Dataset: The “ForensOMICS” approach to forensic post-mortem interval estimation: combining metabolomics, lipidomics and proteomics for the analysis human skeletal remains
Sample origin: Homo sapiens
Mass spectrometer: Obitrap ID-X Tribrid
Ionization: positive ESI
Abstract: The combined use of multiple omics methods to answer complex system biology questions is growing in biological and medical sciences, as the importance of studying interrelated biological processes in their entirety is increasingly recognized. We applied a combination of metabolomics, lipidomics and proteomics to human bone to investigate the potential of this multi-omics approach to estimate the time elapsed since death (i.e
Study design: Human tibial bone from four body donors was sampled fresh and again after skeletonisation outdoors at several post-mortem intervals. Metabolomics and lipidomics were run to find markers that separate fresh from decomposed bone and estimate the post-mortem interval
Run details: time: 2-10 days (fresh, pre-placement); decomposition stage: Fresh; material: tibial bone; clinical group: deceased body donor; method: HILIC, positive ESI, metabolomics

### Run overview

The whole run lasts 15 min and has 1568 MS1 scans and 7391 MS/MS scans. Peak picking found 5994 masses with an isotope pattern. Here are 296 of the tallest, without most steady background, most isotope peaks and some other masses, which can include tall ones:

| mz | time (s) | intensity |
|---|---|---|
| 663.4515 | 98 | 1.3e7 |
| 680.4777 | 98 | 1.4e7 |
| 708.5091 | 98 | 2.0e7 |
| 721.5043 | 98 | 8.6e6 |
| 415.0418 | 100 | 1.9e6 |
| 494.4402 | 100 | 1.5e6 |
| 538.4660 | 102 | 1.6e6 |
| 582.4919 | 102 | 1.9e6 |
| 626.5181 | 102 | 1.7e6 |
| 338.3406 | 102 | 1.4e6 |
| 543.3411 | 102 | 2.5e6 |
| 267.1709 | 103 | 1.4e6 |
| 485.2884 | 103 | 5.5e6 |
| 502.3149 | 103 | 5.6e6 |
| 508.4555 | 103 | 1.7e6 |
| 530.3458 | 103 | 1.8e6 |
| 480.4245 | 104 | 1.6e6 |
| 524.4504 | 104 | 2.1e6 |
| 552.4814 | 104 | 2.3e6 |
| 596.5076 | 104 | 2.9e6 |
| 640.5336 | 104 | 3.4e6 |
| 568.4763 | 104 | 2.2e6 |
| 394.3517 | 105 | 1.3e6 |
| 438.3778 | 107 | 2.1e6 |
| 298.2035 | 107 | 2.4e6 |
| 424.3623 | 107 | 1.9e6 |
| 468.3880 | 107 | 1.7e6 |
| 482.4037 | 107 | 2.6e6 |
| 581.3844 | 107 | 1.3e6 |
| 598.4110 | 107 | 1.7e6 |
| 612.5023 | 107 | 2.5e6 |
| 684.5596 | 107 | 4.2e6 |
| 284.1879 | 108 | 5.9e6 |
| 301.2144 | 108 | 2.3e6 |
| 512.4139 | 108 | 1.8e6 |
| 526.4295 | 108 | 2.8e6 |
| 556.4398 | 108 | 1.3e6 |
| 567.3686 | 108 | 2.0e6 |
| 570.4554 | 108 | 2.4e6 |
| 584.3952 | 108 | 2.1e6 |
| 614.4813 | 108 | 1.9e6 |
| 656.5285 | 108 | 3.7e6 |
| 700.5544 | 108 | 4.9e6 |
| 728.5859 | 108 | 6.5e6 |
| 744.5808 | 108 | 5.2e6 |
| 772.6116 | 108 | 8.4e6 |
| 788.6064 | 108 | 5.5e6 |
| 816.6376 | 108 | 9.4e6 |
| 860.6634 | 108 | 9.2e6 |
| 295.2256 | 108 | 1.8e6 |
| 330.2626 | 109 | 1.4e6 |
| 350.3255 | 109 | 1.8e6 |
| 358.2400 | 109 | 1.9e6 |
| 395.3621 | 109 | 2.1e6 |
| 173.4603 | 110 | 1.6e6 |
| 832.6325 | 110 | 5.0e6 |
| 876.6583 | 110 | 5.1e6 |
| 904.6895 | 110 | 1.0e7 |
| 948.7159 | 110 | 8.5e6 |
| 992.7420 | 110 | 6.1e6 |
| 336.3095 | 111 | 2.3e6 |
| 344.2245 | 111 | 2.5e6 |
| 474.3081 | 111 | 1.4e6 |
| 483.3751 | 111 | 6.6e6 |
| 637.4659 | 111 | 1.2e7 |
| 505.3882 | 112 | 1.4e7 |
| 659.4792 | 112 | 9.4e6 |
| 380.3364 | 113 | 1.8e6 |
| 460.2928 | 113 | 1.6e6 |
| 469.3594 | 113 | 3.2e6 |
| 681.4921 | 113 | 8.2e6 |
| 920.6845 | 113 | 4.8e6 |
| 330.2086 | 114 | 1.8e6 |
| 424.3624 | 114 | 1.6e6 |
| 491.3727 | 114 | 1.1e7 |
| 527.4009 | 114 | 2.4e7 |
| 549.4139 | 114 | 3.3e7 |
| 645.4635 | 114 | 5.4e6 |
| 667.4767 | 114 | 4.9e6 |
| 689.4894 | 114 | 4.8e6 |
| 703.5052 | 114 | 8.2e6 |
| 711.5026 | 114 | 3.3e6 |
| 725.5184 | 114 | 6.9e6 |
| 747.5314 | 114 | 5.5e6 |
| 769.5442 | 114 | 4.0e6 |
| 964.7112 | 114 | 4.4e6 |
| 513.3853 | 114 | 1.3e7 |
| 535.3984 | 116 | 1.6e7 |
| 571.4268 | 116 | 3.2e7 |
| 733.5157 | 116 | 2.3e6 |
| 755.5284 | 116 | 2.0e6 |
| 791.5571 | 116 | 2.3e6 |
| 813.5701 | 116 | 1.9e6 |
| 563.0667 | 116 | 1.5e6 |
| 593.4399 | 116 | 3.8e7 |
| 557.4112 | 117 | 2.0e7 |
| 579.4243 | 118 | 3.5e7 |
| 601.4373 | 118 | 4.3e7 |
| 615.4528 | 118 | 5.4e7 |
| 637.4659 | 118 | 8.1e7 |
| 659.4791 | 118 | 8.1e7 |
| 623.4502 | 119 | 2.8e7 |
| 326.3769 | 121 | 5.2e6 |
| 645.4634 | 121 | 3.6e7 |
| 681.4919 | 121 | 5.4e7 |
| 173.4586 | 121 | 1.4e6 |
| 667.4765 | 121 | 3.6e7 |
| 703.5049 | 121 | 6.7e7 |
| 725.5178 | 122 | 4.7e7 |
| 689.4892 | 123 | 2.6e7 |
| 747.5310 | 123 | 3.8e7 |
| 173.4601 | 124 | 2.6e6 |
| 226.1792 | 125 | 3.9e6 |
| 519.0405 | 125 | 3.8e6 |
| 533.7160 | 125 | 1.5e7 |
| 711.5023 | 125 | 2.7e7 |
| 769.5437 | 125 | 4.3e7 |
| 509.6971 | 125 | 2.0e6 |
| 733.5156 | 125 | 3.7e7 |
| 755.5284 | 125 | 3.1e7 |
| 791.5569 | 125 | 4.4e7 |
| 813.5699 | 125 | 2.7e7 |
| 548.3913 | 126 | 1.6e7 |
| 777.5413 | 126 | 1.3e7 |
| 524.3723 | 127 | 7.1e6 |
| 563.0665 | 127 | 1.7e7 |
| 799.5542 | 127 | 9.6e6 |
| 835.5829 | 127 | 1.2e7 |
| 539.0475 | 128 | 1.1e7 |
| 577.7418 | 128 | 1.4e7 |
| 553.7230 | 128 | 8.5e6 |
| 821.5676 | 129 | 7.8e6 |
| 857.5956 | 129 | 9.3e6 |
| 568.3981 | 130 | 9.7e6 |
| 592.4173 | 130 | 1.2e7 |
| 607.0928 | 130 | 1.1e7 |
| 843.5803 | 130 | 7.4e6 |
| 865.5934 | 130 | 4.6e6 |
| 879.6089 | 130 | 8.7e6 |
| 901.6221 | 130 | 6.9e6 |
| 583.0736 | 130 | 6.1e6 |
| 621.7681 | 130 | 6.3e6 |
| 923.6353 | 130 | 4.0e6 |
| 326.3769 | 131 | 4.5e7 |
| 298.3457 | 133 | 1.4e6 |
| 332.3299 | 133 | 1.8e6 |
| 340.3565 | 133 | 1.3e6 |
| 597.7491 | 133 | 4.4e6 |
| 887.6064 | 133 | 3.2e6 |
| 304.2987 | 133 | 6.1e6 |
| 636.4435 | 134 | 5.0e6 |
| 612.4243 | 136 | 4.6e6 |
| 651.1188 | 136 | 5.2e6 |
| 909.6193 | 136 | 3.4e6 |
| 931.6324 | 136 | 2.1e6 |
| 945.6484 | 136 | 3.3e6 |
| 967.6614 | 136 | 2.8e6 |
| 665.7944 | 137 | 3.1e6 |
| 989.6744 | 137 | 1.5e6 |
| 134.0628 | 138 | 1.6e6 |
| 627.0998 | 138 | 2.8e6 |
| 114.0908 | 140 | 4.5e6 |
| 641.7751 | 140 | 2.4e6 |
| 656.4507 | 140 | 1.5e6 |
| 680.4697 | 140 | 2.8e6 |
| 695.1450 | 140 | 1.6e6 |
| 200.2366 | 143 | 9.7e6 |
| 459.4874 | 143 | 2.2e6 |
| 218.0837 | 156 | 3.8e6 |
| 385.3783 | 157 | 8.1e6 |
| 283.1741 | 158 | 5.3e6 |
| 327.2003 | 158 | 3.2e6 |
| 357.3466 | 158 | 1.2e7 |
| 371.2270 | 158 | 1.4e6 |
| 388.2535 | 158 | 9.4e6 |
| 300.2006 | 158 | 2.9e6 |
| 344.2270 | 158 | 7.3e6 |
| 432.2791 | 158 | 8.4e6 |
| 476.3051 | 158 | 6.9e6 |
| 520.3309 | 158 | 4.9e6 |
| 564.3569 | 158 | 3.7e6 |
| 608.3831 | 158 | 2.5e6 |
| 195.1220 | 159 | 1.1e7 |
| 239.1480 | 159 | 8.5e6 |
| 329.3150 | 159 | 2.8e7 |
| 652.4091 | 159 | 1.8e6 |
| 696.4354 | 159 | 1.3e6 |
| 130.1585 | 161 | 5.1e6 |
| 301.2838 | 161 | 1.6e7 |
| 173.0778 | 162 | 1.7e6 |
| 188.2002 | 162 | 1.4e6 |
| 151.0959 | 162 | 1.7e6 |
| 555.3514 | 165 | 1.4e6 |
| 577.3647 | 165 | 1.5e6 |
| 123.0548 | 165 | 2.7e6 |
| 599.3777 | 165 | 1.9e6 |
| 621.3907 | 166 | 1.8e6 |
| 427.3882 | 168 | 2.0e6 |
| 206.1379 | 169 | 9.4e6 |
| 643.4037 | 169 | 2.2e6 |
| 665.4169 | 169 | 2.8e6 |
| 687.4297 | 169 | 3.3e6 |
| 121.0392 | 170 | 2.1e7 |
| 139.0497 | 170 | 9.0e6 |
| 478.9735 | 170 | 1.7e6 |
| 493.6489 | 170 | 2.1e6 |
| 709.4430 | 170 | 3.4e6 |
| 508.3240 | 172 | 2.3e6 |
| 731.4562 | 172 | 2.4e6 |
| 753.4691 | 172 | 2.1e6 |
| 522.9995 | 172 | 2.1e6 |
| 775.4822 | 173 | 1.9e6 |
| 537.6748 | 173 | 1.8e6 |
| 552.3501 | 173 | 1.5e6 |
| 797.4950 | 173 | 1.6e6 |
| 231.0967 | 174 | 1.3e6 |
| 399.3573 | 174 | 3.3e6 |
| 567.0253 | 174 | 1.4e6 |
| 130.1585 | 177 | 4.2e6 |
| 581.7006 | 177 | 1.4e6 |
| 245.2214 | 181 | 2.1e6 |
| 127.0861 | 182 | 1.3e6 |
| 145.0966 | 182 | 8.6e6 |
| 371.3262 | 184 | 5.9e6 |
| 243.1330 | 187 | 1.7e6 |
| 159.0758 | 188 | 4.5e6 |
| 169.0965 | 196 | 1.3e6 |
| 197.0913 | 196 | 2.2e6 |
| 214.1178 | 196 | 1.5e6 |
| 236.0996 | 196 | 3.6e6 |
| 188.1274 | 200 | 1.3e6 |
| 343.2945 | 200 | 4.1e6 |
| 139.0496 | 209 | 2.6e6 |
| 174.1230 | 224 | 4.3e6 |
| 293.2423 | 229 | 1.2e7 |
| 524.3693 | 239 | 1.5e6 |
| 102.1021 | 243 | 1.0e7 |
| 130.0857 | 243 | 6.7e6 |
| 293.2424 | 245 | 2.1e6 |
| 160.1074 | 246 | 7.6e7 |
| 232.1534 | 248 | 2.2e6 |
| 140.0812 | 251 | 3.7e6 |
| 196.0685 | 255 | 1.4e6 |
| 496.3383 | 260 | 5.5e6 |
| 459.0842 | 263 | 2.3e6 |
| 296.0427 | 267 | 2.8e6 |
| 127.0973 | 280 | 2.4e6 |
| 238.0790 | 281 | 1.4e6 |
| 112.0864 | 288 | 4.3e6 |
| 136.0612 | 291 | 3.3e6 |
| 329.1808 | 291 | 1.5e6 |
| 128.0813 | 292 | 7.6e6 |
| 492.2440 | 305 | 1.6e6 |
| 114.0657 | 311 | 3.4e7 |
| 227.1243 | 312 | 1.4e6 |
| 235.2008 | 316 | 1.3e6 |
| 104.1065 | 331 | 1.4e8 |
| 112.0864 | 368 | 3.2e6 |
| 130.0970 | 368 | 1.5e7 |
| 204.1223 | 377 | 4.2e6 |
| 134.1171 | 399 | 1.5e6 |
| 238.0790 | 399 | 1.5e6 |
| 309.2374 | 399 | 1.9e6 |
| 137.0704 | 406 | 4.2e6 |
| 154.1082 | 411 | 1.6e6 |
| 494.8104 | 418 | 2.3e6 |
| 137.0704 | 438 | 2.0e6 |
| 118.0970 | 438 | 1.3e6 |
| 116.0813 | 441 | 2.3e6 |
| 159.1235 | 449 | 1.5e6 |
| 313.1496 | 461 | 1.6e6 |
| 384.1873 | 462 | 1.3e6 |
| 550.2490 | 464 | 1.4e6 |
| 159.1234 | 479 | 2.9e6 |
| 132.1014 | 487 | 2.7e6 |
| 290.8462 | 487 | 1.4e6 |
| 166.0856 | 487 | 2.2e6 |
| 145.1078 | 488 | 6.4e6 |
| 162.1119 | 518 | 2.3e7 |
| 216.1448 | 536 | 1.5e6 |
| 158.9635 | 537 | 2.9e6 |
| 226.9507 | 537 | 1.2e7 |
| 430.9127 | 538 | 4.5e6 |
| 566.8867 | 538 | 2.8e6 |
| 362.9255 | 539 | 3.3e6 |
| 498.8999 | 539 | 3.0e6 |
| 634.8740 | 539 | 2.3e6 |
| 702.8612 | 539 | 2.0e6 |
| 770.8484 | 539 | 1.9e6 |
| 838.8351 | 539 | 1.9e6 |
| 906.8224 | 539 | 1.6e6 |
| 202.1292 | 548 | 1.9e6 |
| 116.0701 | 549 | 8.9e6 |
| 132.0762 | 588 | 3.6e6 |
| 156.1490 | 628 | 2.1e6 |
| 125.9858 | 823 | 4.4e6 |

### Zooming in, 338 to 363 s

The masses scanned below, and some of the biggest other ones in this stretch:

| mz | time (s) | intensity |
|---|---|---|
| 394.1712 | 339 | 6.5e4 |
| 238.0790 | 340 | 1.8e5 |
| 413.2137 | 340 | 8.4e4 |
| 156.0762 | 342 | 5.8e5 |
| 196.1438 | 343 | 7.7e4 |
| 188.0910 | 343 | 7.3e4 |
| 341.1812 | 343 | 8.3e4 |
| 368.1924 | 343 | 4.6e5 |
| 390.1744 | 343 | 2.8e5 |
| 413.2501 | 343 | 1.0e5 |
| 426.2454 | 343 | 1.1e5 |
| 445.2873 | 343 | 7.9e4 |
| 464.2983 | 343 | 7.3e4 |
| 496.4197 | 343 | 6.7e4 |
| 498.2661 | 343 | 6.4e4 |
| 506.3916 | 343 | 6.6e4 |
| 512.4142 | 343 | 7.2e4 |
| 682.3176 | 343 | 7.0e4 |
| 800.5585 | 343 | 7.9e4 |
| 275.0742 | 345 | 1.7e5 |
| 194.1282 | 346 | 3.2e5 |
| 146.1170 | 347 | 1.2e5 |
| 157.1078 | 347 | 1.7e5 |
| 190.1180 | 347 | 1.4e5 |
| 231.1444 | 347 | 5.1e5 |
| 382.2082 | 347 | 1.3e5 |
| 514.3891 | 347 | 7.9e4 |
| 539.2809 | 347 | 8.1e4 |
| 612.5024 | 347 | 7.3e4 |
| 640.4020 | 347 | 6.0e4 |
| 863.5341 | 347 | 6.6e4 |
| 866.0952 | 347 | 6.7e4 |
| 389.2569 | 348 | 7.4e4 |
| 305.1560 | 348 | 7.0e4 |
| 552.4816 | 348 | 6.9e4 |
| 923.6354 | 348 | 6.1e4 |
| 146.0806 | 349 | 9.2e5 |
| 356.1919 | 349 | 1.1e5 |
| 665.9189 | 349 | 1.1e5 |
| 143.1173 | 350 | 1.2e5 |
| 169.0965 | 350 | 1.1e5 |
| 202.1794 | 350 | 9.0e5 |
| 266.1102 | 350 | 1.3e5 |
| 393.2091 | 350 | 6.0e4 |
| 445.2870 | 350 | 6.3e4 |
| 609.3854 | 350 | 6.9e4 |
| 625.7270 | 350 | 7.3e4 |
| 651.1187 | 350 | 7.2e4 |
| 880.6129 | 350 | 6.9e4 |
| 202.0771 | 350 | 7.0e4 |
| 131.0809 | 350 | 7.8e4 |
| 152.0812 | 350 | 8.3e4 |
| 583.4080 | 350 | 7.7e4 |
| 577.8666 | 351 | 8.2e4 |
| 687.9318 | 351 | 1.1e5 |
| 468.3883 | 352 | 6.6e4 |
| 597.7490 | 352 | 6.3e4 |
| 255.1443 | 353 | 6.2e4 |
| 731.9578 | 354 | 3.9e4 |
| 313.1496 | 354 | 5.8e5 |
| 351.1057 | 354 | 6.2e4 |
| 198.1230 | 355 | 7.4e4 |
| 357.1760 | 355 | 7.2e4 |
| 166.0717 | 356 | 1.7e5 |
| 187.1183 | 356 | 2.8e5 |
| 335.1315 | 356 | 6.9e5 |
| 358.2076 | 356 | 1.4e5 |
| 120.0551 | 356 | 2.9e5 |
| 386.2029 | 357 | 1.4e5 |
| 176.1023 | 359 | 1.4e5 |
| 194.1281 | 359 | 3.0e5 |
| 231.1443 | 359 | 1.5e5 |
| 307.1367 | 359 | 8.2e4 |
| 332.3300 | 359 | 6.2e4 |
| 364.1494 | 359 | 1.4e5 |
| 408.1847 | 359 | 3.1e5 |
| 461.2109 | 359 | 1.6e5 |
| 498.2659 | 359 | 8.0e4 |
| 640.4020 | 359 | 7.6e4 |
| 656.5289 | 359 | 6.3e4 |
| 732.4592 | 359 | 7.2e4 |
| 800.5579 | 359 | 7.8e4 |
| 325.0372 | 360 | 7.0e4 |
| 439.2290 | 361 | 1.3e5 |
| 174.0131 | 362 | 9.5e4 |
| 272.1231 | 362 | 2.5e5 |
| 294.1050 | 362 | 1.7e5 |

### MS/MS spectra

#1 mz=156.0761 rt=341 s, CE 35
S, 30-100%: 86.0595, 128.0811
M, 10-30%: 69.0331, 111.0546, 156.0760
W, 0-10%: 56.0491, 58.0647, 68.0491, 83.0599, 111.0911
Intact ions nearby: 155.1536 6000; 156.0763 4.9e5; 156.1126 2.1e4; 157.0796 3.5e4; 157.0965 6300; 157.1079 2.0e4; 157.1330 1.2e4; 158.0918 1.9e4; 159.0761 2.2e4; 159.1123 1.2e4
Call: The ion is C6H10N3O2+.

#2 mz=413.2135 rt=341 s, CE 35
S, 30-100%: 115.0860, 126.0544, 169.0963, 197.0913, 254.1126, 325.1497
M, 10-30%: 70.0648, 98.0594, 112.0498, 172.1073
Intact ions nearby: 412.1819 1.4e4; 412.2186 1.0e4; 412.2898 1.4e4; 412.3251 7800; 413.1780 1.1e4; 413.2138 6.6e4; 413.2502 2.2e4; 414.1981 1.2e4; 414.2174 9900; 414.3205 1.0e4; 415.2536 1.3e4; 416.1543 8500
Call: Ion formula probably C17H29N6O6+.
Possible structures for C17H28N6O6 [M+H]+ (probability): CC(NC(=O)C(C)NC(=O)CNC(=O)C(C)NC(=O)C1CCCN1C=O)C(N)=O (in silico) (0.20); other (0.80)

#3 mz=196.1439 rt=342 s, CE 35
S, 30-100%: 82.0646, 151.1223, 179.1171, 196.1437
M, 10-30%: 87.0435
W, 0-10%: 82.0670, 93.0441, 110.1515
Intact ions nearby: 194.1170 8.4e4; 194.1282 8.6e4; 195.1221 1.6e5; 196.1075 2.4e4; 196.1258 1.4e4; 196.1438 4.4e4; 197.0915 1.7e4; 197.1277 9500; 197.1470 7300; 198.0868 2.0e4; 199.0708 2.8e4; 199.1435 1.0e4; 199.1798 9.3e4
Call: Likely formula C10H17N3O ([M+H]+, ion C10H18N3O+).
Possible structures for C10H17N3O [M+H]+ (probability): 1-(4-cyanobutyl)pyrrolidine-2-carboxamide, N#CCCCCN1CCCC1C(N)=O (0.12); other (0.88)

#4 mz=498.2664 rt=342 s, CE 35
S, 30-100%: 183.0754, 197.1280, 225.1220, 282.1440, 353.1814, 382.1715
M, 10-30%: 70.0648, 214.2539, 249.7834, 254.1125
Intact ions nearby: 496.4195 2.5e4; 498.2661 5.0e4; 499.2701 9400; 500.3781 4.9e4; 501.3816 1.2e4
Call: No formula scored well. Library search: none.

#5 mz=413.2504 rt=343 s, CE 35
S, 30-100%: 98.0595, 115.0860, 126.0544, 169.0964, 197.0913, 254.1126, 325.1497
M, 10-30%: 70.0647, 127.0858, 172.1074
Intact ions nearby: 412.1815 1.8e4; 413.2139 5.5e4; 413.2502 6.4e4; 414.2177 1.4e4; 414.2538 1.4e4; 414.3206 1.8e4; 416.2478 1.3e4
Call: No formula scored well. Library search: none.

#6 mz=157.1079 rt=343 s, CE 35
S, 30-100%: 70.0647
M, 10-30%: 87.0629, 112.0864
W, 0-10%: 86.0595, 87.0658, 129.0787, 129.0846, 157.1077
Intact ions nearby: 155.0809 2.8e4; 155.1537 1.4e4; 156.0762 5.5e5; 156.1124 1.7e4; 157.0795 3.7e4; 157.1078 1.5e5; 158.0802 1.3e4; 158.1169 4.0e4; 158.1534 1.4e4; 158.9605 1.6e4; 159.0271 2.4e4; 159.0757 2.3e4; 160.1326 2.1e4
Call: The ion is C6H13N4O+. Likely class: Carboxylic acids and derivatives.

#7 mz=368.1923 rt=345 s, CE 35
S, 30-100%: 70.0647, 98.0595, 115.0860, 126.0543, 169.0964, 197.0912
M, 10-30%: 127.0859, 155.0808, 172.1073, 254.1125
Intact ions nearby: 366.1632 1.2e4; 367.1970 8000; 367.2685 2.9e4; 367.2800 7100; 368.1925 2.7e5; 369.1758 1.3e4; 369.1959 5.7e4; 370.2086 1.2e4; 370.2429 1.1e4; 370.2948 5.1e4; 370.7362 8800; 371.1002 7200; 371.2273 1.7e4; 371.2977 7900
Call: Likely formula C16H25N5O5 ([M+H]+, ion C16H26N5O5+).
Possible structures for C16H25N5O5 [M+H]+ (probability): CC(NC(=O)C1CCCN1C=O)C(=O)NCC(=O)N1CCCC1C(N)=O (in silico) (0.20); other (0.80)

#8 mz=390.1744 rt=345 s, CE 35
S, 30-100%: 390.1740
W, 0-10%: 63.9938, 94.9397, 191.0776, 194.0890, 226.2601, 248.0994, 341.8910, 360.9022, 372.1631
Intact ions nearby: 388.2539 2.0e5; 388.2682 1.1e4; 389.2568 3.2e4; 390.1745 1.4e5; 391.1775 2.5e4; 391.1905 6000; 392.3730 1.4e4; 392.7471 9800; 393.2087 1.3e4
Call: Appears at about the same time as scan 7, and the two masses fit one molecule, C16H25N5O5, as [M+H]+ there and [M+Na]+ here. The ion is then C16H25N5NaO5+.

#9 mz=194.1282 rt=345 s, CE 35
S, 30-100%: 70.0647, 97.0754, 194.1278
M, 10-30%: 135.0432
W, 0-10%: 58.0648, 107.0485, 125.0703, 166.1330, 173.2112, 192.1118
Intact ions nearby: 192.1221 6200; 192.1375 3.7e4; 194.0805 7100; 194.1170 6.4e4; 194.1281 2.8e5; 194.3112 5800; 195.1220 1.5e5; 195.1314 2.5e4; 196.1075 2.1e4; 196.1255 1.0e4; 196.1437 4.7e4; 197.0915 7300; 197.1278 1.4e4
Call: The ion is C10H16N3O+.

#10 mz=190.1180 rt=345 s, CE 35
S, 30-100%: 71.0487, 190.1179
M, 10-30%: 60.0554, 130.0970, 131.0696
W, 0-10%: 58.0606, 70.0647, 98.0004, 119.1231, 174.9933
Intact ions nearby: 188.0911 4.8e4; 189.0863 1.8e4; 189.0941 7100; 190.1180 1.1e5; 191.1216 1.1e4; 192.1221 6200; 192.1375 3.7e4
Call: Likely formula C7H15N3O3 ([M+H]+, ion C7H16N3O3+).
Possible structures for C7H15N3O3 [M+H]+ (probability): COC(=O)C(O)CCCNC(=N)N (in silico) (0.15); CC(=O)OC(CO)CCNC(=N)N (in silico) (0.03); other (0.82)

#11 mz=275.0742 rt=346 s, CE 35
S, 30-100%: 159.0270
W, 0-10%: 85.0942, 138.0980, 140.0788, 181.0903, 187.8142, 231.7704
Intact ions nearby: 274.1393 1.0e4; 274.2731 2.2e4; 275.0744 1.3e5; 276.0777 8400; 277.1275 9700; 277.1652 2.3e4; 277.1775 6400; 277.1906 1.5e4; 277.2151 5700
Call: [M+Na]+ of C10H12N4O4; best candidate, uncertain: Deoxyinosine, O=c1[nH]cnc2c1ncn2C1CC(O)C(CO)O1.
Possible structures for C10H12N4O4 [M+Na]+ (probability): Deoxyinosine, O=c1[nH]cnc2c1ncn2C1CC(O)C(CO)O1 (0.53); other (0.47)

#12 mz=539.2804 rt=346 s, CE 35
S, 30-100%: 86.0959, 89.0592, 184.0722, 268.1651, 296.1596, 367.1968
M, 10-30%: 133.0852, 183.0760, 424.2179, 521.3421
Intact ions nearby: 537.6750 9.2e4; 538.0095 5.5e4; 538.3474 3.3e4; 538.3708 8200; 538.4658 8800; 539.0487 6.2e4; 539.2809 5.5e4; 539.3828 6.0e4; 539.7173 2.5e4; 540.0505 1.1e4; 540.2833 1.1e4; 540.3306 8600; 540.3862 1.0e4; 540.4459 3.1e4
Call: No formula scored well. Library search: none. The spectrum may be mixed.

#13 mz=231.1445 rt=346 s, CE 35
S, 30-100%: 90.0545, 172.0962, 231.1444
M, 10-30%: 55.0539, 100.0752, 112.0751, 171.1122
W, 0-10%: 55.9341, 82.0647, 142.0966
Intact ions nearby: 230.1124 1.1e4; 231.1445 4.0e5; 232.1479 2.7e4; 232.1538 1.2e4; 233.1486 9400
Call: Likely formula C9H18N4O3 ([M+H]+, ion C9H19N4O3+). Likely class: Carboxylic acids and derivatives.
Possible structures for C9H18N4O3 [M+H]+ (probability): COC(=O)CNC(=O)CCCCN=C(N)N (in silico) (0.09); NC(N)=NCCCCC(=O)NCCC(=O)O (in silico) (0.08); other (0.83)

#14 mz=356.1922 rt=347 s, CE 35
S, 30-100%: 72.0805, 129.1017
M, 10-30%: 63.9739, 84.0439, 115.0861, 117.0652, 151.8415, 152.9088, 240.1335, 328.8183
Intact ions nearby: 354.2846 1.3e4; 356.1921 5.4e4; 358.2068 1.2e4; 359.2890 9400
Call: Ion formula probably C15H26N5O5+. This scan alone may not settle the call.

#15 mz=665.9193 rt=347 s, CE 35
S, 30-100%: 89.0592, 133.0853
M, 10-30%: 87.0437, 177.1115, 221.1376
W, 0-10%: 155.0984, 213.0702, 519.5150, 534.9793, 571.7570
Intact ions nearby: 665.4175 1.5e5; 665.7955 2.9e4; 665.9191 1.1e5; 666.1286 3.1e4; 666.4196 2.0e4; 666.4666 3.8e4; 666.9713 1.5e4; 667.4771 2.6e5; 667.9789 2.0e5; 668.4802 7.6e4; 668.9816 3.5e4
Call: No formula scored well. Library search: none. The spectrum may be mixed.

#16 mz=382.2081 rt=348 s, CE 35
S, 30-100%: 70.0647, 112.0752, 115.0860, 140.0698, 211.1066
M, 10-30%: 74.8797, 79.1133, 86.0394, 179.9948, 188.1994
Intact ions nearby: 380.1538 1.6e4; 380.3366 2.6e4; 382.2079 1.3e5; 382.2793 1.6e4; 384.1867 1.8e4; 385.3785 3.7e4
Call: Likely formula C17H27N5O5 ([M+H]+, ion C17H28N5O5+). Likely class: Polypeptides. This scan alone may not settle the call.
Possible structures for C17H27N5O5 [M+H]+ (probability): CC(=O)N1CCCC1C(=O)NC(C)C(=O)NCC(=O)N1CCCC1C(N)=O (in silico) (0.17); other (0.83)

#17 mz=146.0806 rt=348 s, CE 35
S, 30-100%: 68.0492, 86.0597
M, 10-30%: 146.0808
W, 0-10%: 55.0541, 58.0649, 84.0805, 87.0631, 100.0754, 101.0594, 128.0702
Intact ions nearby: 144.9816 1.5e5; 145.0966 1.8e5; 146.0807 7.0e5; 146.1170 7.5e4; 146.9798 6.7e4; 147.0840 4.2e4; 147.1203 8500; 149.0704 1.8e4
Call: Likely formula C6H11NO3 ([M+H]+, ion C6H12NO3+).
Possible structures for C6H11NO3 [M+H]+ (probability): COC(=O)C1CC(O)CN1 (0.43); other (0.57)

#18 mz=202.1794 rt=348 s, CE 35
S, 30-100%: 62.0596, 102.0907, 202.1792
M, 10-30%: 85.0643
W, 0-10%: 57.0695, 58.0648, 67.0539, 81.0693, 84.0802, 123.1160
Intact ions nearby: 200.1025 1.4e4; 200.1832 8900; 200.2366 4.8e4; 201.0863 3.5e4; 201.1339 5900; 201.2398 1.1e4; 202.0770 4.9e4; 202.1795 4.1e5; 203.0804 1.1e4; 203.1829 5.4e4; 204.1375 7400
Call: 4-Hydroxy-1-(2-hydroxyethyl)-2,2,6,6-tetramethylpiperidine, C11H23NO2, [M+H]+, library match (level 2). SMILES C(O)CN1C(C)(C)CC(O)CC1(C)C Stereochemistry is not determined.

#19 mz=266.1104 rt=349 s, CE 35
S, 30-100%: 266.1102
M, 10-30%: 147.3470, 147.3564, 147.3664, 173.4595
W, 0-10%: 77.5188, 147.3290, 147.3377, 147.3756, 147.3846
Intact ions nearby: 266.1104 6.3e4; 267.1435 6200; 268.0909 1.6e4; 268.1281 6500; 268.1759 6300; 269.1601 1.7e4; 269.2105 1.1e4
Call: Ion formula probably C10H17N3NaO4+. Another ion of the same compound would help confirm this.

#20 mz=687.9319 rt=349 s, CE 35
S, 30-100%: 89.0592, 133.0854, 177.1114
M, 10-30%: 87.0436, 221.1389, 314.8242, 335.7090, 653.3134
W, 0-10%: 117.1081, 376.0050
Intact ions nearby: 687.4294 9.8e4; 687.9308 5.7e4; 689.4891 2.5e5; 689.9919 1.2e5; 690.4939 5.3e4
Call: No formula scored well. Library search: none. The spectrum may be mixed.

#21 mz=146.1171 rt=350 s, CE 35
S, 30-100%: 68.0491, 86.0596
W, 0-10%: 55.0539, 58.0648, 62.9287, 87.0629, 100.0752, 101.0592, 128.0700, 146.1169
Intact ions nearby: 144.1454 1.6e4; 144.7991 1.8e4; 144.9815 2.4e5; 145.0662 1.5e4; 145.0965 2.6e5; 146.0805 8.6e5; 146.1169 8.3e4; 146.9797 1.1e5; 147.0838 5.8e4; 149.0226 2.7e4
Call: The ion is C7H16NO2+.

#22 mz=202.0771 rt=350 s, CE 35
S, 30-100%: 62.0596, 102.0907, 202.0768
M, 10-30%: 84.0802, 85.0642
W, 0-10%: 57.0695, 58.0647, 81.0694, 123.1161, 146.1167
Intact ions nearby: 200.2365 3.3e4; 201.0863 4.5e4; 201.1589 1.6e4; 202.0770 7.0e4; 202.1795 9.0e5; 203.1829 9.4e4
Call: No formula scored well. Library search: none. The spectrum may be mixed.

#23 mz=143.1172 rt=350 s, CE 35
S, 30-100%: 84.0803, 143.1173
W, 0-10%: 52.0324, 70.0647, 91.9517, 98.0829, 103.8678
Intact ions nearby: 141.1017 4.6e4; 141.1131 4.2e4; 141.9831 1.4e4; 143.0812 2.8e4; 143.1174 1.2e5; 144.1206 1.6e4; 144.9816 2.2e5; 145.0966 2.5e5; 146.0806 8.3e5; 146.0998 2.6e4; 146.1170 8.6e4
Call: Likely formula C7H14N2O ([M+H]+, ion C7H15N2O+).

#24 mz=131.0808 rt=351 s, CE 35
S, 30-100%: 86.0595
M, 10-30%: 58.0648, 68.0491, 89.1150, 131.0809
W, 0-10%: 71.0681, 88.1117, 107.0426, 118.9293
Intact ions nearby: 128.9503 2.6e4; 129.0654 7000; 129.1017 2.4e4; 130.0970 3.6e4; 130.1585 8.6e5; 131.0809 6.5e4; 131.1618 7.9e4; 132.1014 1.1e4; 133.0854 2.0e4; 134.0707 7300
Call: Likely formula C5H10N2O2 ([M+H]+, ion C5H11N2O2+). Likely class: Carboxylic acids and derivatives.
Possible structures for C5H10N2O2 [M+H]+ (probability): 4-hydroxypyrrolidine-2-carboxamide, NC(=O)C1CC(O)CN1 (0.28); N-(3-hydroxypyrrolidin-2-yl)formamide, O=CNC1NCCC1O (0.03); other (0.69)

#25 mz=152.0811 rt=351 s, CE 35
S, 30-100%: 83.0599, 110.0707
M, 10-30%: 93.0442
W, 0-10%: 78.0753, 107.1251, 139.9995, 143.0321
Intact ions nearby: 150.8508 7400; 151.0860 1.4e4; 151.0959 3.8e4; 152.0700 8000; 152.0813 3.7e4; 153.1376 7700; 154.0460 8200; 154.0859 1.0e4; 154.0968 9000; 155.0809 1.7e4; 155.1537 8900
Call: The ion is C7H10N3O+.

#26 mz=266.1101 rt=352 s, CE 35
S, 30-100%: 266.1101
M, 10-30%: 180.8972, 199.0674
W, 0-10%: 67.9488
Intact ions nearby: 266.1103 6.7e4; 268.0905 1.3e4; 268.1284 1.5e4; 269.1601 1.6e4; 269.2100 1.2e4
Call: The ion is C10H17N3NaO4+. Another ion of the same compound would help confirm this.

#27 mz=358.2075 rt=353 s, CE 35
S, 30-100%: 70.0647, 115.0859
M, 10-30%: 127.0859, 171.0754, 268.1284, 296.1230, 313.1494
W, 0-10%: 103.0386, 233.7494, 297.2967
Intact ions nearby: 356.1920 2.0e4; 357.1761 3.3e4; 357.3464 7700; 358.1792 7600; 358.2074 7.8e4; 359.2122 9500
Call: Mass differences fit C2H7N to 313.1494. Ion formula probably C15H28N5O5+. This scan alone may not settle the call.

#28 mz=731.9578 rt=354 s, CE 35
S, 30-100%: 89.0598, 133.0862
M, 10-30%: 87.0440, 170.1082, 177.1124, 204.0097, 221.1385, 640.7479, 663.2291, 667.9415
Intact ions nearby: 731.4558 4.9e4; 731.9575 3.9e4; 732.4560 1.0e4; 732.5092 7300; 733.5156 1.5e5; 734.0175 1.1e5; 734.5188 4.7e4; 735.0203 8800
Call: No formula scored well. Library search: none. The spectrum may be mixed.

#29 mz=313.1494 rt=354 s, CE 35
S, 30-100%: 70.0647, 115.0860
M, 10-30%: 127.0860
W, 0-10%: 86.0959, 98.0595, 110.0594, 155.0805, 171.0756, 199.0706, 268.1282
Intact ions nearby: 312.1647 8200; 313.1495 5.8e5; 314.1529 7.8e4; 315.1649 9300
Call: The ion is C13H21N4O5+.

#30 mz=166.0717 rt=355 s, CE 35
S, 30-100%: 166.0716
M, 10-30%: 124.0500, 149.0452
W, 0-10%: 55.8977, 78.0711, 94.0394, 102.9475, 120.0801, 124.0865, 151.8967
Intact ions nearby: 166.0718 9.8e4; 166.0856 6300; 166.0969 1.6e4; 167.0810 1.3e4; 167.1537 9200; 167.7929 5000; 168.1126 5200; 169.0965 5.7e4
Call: Likely formula C6H7N5O ([M+H]+, ion C6H8N5O+).
Possible structures for C6H7N5O [M+H]+ (probability): 7-MeG, Cn1cnc2nc(N)nc(O)c21 (0.29); 2-amino-5,6-dihydro-3H-pteridin-4-one, Nc1nc2c(c(=O)[nH]1)NCC=N2 (0.11); other (0.60)

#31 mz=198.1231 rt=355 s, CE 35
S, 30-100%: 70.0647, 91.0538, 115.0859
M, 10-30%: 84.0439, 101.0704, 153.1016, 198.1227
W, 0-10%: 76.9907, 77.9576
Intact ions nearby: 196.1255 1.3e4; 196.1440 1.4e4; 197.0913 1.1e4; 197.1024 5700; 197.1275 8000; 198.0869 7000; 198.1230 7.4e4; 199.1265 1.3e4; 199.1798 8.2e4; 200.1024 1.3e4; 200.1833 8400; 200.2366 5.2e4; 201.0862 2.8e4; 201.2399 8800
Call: The ion is C9H16N3O2+. Likely class: Carboxylic acids and derivatives.

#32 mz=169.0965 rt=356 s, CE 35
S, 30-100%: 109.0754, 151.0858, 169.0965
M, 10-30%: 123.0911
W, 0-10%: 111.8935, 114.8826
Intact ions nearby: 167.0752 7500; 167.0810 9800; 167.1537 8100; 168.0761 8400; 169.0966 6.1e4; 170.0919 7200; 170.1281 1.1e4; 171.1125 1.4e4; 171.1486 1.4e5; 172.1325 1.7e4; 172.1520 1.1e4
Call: The ion is C8H13N2O2+. Likely class: Azoles.

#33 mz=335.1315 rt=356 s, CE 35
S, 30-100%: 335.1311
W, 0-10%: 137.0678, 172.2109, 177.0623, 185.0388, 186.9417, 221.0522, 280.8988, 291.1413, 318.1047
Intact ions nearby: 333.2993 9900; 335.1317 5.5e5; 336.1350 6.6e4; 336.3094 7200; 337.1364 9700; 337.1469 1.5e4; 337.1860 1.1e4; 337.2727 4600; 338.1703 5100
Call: Appears at about the same time as scan 29, and the two masses fit one molecule, C13H20N4O5, as [M+H]+ there and [M+Na]+ here. That would make the ion C13H20N4NaO5+.

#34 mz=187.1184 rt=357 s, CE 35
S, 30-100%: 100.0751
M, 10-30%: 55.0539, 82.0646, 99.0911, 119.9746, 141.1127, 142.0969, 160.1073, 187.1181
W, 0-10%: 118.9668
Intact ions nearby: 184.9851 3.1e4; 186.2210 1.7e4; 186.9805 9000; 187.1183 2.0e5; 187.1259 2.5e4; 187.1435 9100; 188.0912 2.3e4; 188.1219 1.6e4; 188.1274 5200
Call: The ion is C7H15N4O2+.

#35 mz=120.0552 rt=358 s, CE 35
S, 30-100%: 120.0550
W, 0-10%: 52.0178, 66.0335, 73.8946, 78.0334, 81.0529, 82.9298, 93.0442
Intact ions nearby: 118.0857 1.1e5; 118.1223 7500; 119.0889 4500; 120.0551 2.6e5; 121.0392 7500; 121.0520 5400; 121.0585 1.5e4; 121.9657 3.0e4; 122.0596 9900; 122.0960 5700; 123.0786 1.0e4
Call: Likely formula C6H5N3 ([M+H]+, ion C6H6N3+).
Possible structures for C6H5N3 [M+H]+ (probability): 1H-imidazo[4,5-b]pyridine, c1cnc2nc[nH]c2c1 (0.10); other (0.90)

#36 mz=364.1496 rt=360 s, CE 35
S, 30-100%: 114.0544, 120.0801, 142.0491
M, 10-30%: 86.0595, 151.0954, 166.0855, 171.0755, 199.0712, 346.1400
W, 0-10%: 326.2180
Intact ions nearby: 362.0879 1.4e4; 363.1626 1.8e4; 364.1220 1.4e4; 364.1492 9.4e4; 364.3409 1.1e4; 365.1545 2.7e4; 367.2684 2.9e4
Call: Likely formula C17H21N3O6 ([M+H]+, ion C17H22N3O6+).
Possible structures for C17H21N3O6 [M+H]+ (probability): O=CN1CC(O)CC1C(=O)NCC(=O)NC(Cc1ccccc1)C(=O)O (in silico) (0.19); other (0.81)

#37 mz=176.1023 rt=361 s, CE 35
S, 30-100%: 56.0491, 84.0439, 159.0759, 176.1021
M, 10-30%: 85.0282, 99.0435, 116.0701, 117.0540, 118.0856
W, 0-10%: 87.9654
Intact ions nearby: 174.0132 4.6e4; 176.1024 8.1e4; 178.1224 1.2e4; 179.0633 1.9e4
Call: Likely formula C6H13N3O3 ([M+H]+, ion C6H14N3O3+). Likely class: Carboxylic acids and derivatives.
Possible structures for C6H13N3O3 [M+H]+ (probability): COC(=O)CC(O)CN=C(N)N (in silico) (0.13); other (0.87)

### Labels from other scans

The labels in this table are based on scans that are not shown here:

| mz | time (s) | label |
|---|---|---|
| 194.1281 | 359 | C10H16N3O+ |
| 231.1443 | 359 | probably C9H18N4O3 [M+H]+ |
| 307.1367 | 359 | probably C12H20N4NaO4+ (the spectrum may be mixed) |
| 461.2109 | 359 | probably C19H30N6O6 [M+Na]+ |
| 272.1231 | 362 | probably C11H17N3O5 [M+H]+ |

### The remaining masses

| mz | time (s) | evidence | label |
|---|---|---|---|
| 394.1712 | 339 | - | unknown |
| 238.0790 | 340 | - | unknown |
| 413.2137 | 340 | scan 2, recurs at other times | tentatively C17H29N6O6+ (perhaps background, or a peak's tail) |
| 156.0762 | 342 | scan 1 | C6H10N3O2+ |
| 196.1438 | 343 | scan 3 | probably C10H17N3O [M+H]+ |
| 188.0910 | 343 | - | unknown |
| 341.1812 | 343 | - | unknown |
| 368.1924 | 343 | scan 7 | probably C16H25N5O5 [M+H]+ |
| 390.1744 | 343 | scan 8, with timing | probably [M+Na]+ of the molecule that gives 368.1924 (C16H25N5O5) |
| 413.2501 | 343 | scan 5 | unknown |
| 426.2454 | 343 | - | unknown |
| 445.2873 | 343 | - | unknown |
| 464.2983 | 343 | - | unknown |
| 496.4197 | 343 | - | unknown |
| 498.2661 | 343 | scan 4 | unknown |
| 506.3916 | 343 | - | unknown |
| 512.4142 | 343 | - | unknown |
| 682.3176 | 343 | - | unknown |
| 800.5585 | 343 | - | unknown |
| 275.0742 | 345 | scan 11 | tentatively Deoxyinosine, C10H12N4O4 [M+Na]+ |
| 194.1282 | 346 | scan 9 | C10H16N3O+ |
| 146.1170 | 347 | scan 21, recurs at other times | C7H16NO2+ (perhaps background, or a peak's tail) |
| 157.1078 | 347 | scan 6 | C6H13N4O+ |
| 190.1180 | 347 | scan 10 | probably C7H15N3O3 [M+H]+ |
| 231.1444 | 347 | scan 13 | probably C9H18N4O3 [M+H]+ |
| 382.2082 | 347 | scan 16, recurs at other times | probably C17H27N5O5 [M+H]+ (perhaps background, or a peak's tail) |
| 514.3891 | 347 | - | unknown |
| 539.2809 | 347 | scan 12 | unknown |
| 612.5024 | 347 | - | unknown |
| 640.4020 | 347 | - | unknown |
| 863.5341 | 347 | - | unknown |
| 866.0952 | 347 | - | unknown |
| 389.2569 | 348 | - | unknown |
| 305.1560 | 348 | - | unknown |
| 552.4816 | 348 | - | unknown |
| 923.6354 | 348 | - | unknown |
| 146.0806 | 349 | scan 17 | probably C6H11NO3 [M+H]+ |
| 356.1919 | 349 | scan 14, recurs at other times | tentatively C15H26N5O5+ (perhaps background, or a peak's tail) |
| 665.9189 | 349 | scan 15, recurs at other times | unknown (perhaps background, or a peak's tail) |
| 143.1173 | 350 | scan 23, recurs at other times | probably C7H14N2O [M+H]+ (perhaps background, or a peak's tail) |
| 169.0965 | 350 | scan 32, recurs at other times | C8H13N2O2+ (perhaps background, or a peak's tail) |
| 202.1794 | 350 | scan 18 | putatively 4-Hydroxy-1-(2-hydroxyethyl)-2,2,6,6-tetramethylpiperidine, C11H23NO2 [M+H]+, usually a lab contaminant |
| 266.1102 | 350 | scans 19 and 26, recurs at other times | tentatively C10H17N3NaO4+ (perhaps background, or a peak's tail) |
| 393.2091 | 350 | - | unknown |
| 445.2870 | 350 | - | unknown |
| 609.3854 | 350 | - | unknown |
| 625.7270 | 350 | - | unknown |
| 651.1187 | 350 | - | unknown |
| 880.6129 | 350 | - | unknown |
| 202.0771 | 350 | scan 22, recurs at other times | unknown (perhaps background, or a peak's tail) |
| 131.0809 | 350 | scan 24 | probably C5H10N2O2 [M+H]+ |
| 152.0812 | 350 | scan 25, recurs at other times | C7H10N3O+ (perhaps background, or a peak's tail) |
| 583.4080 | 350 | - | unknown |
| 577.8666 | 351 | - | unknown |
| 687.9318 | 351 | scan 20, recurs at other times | unknown (perhaps background, or a peak's tail) |
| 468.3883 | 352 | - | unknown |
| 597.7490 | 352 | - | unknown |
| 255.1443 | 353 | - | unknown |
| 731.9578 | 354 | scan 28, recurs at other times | unknown (perhaps background, or a peak's tail) |
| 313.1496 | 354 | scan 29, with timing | probably [M+H]+ of the molecule that gives 335.1315 (C13H20N4O5) |
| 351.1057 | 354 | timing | probably [M+K]+ of the molecule that gives 335.1315 (C13H20N4O5) |
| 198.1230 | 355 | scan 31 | C9H16N3O2+ |
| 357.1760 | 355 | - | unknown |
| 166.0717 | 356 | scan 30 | probably C6H7N5O [M+H]+ |
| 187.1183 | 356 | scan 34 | C7H15N4O2+ |
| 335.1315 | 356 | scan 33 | probably C13H20N4O5 [M+Na]+ |
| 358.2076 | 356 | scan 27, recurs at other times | tentatively C15H28N5O5+ (perhaps background, or a peak's tail) |
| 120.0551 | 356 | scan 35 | probably C6H5N3 [M+H]+ |
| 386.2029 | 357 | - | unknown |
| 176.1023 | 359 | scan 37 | probably C6H13N3O3 [M+H]+ |
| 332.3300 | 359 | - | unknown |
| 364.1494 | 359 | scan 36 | probably C17H21N3O6 [M+H]+ |
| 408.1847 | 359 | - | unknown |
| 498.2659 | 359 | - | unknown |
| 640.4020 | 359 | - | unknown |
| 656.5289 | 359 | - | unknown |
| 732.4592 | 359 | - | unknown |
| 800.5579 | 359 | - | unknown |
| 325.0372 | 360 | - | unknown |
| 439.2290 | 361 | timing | probably [M+H]+ of the molecule that gives 461.2109 (C19H30N6O6) |
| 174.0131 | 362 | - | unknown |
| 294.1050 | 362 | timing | probably [M+Na]+ of the molecule that gives 272.1231 (C11H17N3O5) |

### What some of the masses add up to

- At 343 s, 2 masses probably come from one molecule, C16H25N5O5: 368.1924 [M+H]+ and 390.1744 [M+Na]+.
- At 356 s, 3 masses probably come from one molecule, C13H20N4O5: 335.1315 [M+Na]+, 313.1496 [M+H]+ and 351.1057 [M+K]+.
- At 359 s, 2 masses probably come from one molecule, C19H30N6O6: 461.2109 [M+Na]+ and 439.2290 [M+H]+.
- At 362 s, 2 masses probably come from one molecule, C11H17N3O5: 272.1231 [M+H]+ and 294.1050 [M+Na]+.